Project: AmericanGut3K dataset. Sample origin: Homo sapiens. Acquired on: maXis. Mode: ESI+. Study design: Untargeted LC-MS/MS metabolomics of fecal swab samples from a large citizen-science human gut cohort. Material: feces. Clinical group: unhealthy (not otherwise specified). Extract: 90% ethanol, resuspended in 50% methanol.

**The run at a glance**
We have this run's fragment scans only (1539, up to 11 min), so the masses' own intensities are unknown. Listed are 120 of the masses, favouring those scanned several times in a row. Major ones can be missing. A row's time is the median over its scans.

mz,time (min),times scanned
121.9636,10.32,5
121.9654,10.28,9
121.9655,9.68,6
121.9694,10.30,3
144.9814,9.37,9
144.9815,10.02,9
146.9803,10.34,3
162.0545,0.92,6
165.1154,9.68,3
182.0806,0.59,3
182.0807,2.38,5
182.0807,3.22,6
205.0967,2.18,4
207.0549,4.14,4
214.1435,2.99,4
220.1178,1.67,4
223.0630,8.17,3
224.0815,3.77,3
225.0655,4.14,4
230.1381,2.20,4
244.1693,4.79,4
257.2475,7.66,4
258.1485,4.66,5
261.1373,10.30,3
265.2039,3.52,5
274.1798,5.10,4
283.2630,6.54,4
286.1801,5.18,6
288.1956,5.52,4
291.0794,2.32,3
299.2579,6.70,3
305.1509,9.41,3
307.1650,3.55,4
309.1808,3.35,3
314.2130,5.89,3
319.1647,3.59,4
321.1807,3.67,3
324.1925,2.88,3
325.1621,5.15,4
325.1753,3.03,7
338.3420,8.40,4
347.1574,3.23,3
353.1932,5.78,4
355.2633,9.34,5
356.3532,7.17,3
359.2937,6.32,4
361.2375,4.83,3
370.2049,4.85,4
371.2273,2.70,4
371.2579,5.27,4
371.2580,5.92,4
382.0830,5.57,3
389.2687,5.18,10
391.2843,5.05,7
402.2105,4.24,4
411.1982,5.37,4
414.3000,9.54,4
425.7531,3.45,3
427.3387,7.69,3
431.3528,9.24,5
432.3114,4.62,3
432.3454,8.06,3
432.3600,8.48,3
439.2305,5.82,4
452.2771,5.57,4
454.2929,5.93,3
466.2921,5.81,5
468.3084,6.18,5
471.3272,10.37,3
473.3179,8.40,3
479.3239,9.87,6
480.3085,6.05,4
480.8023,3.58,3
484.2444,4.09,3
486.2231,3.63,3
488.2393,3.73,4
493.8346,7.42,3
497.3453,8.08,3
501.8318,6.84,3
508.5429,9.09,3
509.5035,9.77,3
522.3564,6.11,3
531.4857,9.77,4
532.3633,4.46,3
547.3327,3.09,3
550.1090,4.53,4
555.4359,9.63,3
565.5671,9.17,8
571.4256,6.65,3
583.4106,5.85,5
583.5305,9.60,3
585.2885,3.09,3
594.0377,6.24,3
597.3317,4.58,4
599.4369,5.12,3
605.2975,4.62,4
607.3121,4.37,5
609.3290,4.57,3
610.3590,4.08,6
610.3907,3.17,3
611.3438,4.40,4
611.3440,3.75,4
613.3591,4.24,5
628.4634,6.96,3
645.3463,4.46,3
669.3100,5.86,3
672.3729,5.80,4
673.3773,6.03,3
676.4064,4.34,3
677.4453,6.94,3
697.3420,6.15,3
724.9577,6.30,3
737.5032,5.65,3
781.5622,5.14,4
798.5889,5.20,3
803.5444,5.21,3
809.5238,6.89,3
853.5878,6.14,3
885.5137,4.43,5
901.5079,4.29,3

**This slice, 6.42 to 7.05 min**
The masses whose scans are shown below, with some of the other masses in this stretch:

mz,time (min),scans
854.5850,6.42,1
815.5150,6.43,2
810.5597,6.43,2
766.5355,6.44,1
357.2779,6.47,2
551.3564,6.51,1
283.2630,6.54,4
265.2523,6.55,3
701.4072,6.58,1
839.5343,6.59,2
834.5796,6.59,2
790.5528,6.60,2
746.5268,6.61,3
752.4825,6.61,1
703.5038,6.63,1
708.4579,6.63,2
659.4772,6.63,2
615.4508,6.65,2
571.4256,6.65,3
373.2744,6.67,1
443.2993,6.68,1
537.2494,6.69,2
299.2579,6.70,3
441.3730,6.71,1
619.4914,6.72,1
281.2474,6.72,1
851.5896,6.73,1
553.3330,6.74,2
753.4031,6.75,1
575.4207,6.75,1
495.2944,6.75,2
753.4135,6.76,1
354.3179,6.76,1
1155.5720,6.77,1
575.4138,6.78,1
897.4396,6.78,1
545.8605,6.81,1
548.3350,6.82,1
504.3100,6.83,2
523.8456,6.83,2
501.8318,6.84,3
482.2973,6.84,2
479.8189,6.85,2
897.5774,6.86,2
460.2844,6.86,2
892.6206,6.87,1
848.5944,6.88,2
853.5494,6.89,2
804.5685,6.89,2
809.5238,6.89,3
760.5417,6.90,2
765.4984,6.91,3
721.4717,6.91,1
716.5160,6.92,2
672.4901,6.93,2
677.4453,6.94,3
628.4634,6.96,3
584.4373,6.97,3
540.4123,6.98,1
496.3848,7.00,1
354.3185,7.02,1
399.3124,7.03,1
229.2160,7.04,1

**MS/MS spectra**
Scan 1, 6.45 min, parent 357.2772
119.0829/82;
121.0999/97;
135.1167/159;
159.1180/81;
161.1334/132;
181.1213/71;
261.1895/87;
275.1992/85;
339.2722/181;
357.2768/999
Composition C24H37O2+; not identified further. A better scan would help confirm this.

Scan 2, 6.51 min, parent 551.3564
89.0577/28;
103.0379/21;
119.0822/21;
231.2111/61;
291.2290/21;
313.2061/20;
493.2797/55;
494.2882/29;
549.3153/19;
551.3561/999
Ion formula probably C29H52NaO8+. Another ion of the same compound would help confirm this.

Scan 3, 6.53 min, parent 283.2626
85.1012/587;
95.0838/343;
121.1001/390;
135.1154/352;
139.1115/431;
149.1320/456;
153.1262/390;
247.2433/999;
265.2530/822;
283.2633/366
Composition C18H35O2+; not identified further. A better scan would help confirm this.

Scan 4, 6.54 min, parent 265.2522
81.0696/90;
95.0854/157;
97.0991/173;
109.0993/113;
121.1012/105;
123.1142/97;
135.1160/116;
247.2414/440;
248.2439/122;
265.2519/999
A weak lead: FA 18:1, C18H34O2, [M+H-H2O]+. A better scan would help confirm this. Estimated probability 0.54.
Fragment ions:
- 265.2519 = C18H33O+ (precursor)
- 247.2414 = C18H31+ (loss of H2O)
- 135.1160 = C10H15+
- 121.1012 = C9H13+
- 95.0854 = C7H11+
- 81.0696 = C6H9+

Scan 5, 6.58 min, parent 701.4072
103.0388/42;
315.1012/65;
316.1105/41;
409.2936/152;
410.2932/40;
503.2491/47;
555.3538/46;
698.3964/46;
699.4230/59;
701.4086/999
Composition C34H62NaO13+; not identified further. A better scan would help confirm this.

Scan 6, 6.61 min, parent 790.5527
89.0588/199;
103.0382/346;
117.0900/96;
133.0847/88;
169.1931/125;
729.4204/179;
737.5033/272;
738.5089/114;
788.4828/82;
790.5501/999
Ion formula probably C38H80NO15+. A better scan would help confirm this.

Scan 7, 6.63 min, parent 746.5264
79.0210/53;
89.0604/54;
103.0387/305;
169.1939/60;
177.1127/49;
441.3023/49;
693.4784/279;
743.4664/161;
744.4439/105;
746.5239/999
Composition C36H76NO14+; not identified further. A better scan would help confirm this.

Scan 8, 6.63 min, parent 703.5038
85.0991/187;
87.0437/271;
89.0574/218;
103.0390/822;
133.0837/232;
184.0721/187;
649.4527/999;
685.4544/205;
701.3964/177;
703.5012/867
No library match. No confident formula. By mass alone: 103.0390 C4H7O3+, 87.0437 C4H7O2+.

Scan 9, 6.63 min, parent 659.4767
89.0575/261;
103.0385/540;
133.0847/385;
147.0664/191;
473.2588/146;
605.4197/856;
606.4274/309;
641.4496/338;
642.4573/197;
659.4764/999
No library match. No confident formula. By mass alone: 103.0385 C4H7O3+.

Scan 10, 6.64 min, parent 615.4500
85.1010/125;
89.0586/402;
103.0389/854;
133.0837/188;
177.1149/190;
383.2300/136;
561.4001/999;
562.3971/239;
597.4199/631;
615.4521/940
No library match. No confident formula. By mass alone: 103.0389 C4H7O3+, 85.1010 C6H13+.

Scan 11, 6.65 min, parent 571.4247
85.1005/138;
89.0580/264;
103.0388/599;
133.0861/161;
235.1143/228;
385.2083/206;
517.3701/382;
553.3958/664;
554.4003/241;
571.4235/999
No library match. No confident formula. By mass alone: 103.0388 C4H7O3+, 85.1005 C6H13+.

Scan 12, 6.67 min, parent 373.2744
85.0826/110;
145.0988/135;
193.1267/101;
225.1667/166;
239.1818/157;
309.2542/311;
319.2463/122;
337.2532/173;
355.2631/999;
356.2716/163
Composition C24H37O3+; not identified further. A better scan would help confirm this.

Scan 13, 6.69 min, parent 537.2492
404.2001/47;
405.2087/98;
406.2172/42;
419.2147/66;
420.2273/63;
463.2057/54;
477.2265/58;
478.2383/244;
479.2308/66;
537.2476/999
Composition C32H33N4O4+; not identified further. A better scan would help confirm this.

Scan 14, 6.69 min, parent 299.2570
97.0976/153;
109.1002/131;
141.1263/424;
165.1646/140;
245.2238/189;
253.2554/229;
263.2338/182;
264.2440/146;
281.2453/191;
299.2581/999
Ion formula probably C18H35O3+.

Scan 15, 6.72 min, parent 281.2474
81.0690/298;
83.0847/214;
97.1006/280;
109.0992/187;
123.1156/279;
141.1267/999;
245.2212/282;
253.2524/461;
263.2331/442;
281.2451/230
Composition C18H33O2+; not identified further. A better scan would help confirm this. Estimated probability 0.96.
Fragment ions:
- 281.2451 = C18H33O2+ (precursor)
- 253.2524 = C17H33O+ (loss of CO)
- 141.1267 = C9H17O+
- 123.1156 = C9H15+
- 97.1006 = C7H13+
- 83.0847 = C6H11+
- 81.0690 = C6H9+

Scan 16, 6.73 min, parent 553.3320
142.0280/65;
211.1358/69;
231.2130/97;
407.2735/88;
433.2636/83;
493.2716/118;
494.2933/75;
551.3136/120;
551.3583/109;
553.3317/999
Ion formula probably C28H50NaO9+. A better scan would help confirm this.

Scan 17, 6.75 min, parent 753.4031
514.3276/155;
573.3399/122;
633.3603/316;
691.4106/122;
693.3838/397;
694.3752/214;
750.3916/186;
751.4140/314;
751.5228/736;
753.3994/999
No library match. No confident formula. Losses from the precursor: C6H12O6 to 573.3399.

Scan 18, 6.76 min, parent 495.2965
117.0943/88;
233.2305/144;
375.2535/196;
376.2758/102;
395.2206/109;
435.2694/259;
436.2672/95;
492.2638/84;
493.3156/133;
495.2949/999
Ion formula probably C27H43O8+. A better scan would help confirm this.

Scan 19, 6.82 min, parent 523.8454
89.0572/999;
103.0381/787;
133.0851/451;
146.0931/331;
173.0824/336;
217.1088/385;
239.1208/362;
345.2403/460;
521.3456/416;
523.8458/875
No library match. No confident formula. By mass alone: 133.0851 C6H13O3+, 103.0381 C4H7O3+.

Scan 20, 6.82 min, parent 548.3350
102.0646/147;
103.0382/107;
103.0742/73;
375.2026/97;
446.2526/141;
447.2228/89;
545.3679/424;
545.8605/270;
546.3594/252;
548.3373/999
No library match. No confident formula. By mass alone: 103.0382 C4H7O3+.

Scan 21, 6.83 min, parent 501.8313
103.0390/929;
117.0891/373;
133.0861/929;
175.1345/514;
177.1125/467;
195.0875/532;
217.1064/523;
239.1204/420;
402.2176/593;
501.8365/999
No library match. No confident formula. By mass alone: 103.0390 C4H7O3+.

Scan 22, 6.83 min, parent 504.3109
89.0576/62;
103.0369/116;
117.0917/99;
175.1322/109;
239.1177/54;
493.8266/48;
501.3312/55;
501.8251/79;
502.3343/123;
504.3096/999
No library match. No confident formula.

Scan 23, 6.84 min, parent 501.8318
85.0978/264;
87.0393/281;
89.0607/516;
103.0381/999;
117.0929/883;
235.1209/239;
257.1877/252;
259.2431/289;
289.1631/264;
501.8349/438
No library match. No confident formula. By mass alone: 103.0381 C4H7O3+.

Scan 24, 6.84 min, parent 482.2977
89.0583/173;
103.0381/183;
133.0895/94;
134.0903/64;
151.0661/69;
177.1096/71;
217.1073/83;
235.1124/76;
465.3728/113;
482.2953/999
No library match. No confident formula. By mass alone: 103.0381 C4H7O3+.

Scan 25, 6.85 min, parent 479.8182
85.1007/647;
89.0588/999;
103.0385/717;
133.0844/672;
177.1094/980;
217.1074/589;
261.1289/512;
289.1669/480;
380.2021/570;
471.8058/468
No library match. No confident formula. By mass alone: 103.0385 C4H7O3+, 89.0588 C4H9O2+, 85.1007 C6H13+.

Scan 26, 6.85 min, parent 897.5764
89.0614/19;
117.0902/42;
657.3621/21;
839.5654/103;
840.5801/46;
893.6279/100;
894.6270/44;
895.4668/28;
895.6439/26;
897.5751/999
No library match. No confident formula. By mass alone: 117.0902 C6H13O2+.

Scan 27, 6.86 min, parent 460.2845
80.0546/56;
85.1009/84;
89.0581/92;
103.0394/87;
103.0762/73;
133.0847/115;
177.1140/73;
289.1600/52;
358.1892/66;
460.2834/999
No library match. No confident formula. By mass alone: 85.1009 C6H13+.

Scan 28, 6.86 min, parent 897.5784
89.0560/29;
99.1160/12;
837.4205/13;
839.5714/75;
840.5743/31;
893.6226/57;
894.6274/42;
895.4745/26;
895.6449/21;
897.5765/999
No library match. No confident formula. By mass alone: 99.1160 C7H15+.

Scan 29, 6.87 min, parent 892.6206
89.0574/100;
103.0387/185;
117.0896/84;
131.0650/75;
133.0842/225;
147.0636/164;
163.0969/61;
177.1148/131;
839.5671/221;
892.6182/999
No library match. No confident formula. By mass alone: 163.0969 C8H11N4+, 103.0387 C4H7O3+.

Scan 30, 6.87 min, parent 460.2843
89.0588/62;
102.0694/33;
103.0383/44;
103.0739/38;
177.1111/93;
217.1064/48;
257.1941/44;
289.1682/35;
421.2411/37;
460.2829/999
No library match. No confident formula. By mass alone: 103.0383 C4H7O3+.

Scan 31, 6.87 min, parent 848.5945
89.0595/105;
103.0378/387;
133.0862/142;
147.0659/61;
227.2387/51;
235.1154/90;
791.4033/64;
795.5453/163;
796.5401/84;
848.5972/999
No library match. No confident formula. By mass alone: 147.0659 C7H7N4+, 89.0595 C4H9O2+.

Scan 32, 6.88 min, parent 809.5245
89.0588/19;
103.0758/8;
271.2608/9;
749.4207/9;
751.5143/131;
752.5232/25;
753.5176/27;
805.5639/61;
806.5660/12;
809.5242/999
Tentatively CCCCCCCCCCCCCOCCOCCOCCOCCOCCOCCOCCOCCOCCOCCOCCOCCOCC(=O)O or a related isomer (C39H78O15, [M+Na]+). A better scan would help confirm this. Estimated probability 0.62.
Fragment ions:
- 809.5242 = C39H78NaO15+ (precursor)
- 751.5143 = C37H76NaO13+ (loss of C2H2O2)
- 103.0758 = C5H11O2+
- 89.0588 = C4H9O2+

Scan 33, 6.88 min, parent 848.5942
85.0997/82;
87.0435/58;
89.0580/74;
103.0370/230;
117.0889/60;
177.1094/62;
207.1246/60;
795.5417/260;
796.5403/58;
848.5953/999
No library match. No confident formula. By mass alone: 87.0435 C4H7O2+.

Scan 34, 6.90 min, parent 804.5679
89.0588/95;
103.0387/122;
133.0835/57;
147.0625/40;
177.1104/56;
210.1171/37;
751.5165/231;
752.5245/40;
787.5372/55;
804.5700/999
Comes out with scan 32, and together they fit one molecule, C39H78O15, as [M+Na]+ there and [M+NH4]+ here. Going by this scan only: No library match. No confident formula. Losses from the precursor: NH3 to 787.5372. By mass alone: 103.0387 C4H7O3+, 89.0588 C4H9O2+.

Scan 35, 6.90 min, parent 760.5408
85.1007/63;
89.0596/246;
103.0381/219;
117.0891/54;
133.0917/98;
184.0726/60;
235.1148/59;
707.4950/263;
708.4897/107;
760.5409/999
Composition C37H78NO14+; not identified further. A better scan would help confirm this.

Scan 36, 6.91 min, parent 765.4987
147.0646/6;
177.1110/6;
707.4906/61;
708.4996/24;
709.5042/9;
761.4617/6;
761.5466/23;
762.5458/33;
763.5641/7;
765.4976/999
[M+Na]+ of C37H74O14; probably CCCCCCCCCCCCCOCCOCCOCCOCCOCCOCCOCCOCCOCCOCCOCCOCC(=O)O or a near isomer. Estimated probability 0.71.
Fragment ions:
- 765.4976 = C37H74NaO14+ (precursor)
- 177.1110 = C8H17O4+
- 147.0646 = C6H11O4+

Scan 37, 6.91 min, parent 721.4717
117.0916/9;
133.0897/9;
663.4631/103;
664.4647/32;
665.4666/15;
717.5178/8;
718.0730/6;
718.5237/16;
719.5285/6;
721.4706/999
[M+Na]+ of C35H70O13; probably CCCCCCCCCCCCCOCCOCCOCCOCCOCCOCCOCCOCCOCCOCCOCC(=O)O or a near isomer. Estimated probability 0.70.

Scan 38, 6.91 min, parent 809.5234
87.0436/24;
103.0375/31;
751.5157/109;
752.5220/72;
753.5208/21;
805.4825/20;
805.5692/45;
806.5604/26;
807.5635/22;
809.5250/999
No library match. No confident formula. By mass alone: 87.0436 C4H7O2+.

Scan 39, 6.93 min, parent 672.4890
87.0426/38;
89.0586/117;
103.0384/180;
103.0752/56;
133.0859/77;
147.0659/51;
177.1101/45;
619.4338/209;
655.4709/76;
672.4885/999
Ion formula probably C33H70NO12+.

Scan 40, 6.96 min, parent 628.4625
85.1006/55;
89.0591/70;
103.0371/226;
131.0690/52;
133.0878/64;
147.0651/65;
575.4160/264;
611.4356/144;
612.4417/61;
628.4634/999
Composition C31H66NO11+; not identified further. A better scan would help confirm this.

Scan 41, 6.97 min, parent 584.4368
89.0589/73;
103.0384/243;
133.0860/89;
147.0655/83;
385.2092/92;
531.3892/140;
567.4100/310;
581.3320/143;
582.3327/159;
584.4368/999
Ion formula probably C29H62NO10+.

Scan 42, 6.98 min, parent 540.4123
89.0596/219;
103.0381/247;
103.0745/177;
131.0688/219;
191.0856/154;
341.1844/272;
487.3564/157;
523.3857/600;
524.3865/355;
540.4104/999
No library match. No confident formula. By mass alone: 103.0745 C5H11O2+, 103.0381 C4H7O3+, 89.0596 C4H9O2+.

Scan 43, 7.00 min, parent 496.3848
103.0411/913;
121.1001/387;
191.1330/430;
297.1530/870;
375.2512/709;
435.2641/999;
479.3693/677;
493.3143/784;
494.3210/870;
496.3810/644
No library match. No confident formula.

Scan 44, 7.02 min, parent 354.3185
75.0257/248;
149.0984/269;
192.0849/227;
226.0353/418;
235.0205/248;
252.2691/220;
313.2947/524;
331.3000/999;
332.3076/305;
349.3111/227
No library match. No confident formula.

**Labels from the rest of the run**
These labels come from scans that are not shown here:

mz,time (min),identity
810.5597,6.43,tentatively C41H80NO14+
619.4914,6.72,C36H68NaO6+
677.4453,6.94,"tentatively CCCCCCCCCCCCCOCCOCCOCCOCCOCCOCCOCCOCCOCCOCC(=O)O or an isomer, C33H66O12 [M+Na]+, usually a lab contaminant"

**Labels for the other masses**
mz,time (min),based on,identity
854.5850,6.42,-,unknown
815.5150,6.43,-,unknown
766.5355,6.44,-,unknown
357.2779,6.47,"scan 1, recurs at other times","probably C24H37O2+ (perhaps background, or a peak's tail)"
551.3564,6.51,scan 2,tentatively C29H52NaO8+
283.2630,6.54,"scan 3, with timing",probably [M+H]+ of the molecule that gives 265.2523 (tentatively FA 18:1)
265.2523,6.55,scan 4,"tentatively FA 18:1, C18H34O2 [M+H-H2O]+"
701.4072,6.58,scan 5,probably C34H62NaO13+
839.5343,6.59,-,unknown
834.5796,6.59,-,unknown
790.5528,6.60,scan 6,tentatively C38H80NO15+
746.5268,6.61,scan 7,probably C36H76NO14+
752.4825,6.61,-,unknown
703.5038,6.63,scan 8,unknown
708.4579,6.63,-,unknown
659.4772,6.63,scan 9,unknown
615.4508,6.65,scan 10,unknown
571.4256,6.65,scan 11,unknown
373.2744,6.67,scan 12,probably C24H37O3+
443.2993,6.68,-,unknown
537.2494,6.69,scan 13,probably C32H33N4O4+
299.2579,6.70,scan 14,tentatively C18H35O3+
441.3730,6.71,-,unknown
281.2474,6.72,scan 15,probably C18H33O2+
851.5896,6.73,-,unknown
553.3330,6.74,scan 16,tentatively C28H50NaO9+
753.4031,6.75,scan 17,unknown
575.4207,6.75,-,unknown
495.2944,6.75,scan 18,tentatively C27H43O8+
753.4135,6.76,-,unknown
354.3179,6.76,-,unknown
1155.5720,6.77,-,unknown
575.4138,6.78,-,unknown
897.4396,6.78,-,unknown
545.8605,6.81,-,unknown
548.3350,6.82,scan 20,unknown
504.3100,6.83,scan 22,unknown
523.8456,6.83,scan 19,unknown
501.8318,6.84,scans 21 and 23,unknown
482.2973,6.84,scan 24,unknown
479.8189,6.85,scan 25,unknown
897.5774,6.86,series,"probably a PEG-type polymer or detergent, one of a series 44.026 Da apart in neutral mass"
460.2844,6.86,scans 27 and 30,unknown
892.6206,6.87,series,"probably a PEG-type polymer or detergent, one of a series 44.026 Da apart in neutral mass"
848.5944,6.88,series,"probably a PEG-type polymer or detergent, one of a series 44.026 Da apart in neutral mass"
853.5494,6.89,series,"probably a PEG-type polymer or detergent, one of a series 44.026 Da apart in neutral mass"
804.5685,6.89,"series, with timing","probably [M+NH4]+ of the molecule that gives 809.5238 (C39H78O15), usually a lab contaminant"
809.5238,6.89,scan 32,"tentatively CCCCCCCCCCCCCOCCOCCOCCOCCOCCOCCOCCOCCOCCOCCOCCOCCOCC(=O)O or an isomer, C39H78O15 [M+Na]+, usually a lab contaminant"
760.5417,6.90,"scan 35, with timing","probably [M+NH4]+ of the molecule that gives 765.4984 (C37H74O14), usually a lab contaminant"
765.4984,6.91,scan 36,"likely CCCCCCCCCCCCCOCCOCCOCCOCCOCCOCCOCCOCCOCCOCCOCCOCC(=O)O or an isomer, C37H74O14 [M+Na]+, usually a lab contaminant"
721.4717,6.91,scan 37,"likely CCCCCCCCCCCCCOCCOCCOCCOCCOCCOCCOCCOCCOCCOCCOCC(=O)O or an isomer, C35H70O13 [M+Na]+, usually a lab contaminant"
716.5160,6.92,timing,"probably [M+NH4]+ of the molecule that gives 721.4717 (C35H70O13), usually a lab contaminant"
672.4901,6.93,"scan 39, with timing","probably [M+NH4]+ of the molecule that gives 677.4453 (C33H66O12), usually a lab contaminant"
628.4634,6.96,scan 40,"probably C31H66NO11+, in a PEG-type series, so probably a contaminant"
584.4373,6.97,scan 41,"tentatively C29H62NO10+, in a PEG-type series, so probably a contaminant"
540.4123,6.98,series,"probably a PEG-type polymer or detergent, one of a series 44.026 Da apart in neutral mass"
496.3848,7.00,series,"probably a PEG-type polymer or detergent, one of a series 44.026 Da apart in neutral mass"
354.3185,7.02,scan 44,unknown
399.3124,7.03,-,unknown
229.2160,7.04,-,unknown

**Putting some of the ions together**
- At 6.55 min, 2 masses probably come from one molecule, tentatively FA 18:1 (C18H34O2): 265.2523 [M+H-H2O]+ and 283.2630 [M+H]+.
- At 6.89 min, 2 masses probably come from one molecule, tentatively CCCCCCCCCCCCCOCCOCCOCCOCCOCCOCCOCCOCCOCCOCCOCCOCCOCC(=O)O or an isomer (C39H78O15), usually a lab contaminant: 809.5238 [M+Na]+ and 804.5685 [M+NH4]+.
- At 6.91 min, 2 masses probably come from one molecule, likely CCCCCCCCCCCCCOCCOCCOCCOCCOCCOCCOCCOCCOCCOCCOCCOCC(=O)O or an isomer (C37H74O14), usually a lab contaminant: 765.4984 [M+Na]+ and 760.5417 [M+NH4]+.
- At 6.91 min, 2 masses probably come from one molecule, likely CCCCCCCCCCCCCOCCOCCOCCOCCOCCOCCOCCOCCOCCOCCOCC(=O)O or an isomer (C35H70O13), usually a lab contaminant: 721.4717 [M+Na]+ and 716.5160 [M+NH4]+.
- At 6.94 min, 2 masses probably come from one molecule, tentatively CCCCCCCCCCCCCOCCOCCOCCOCCOCCOCCOCCOCCOCCOCC(=O)O or an isomer (C33H66O12), usually a lab contaminant: 677.4453 [M+Na]+ and 672.4901 [M+NH4]+.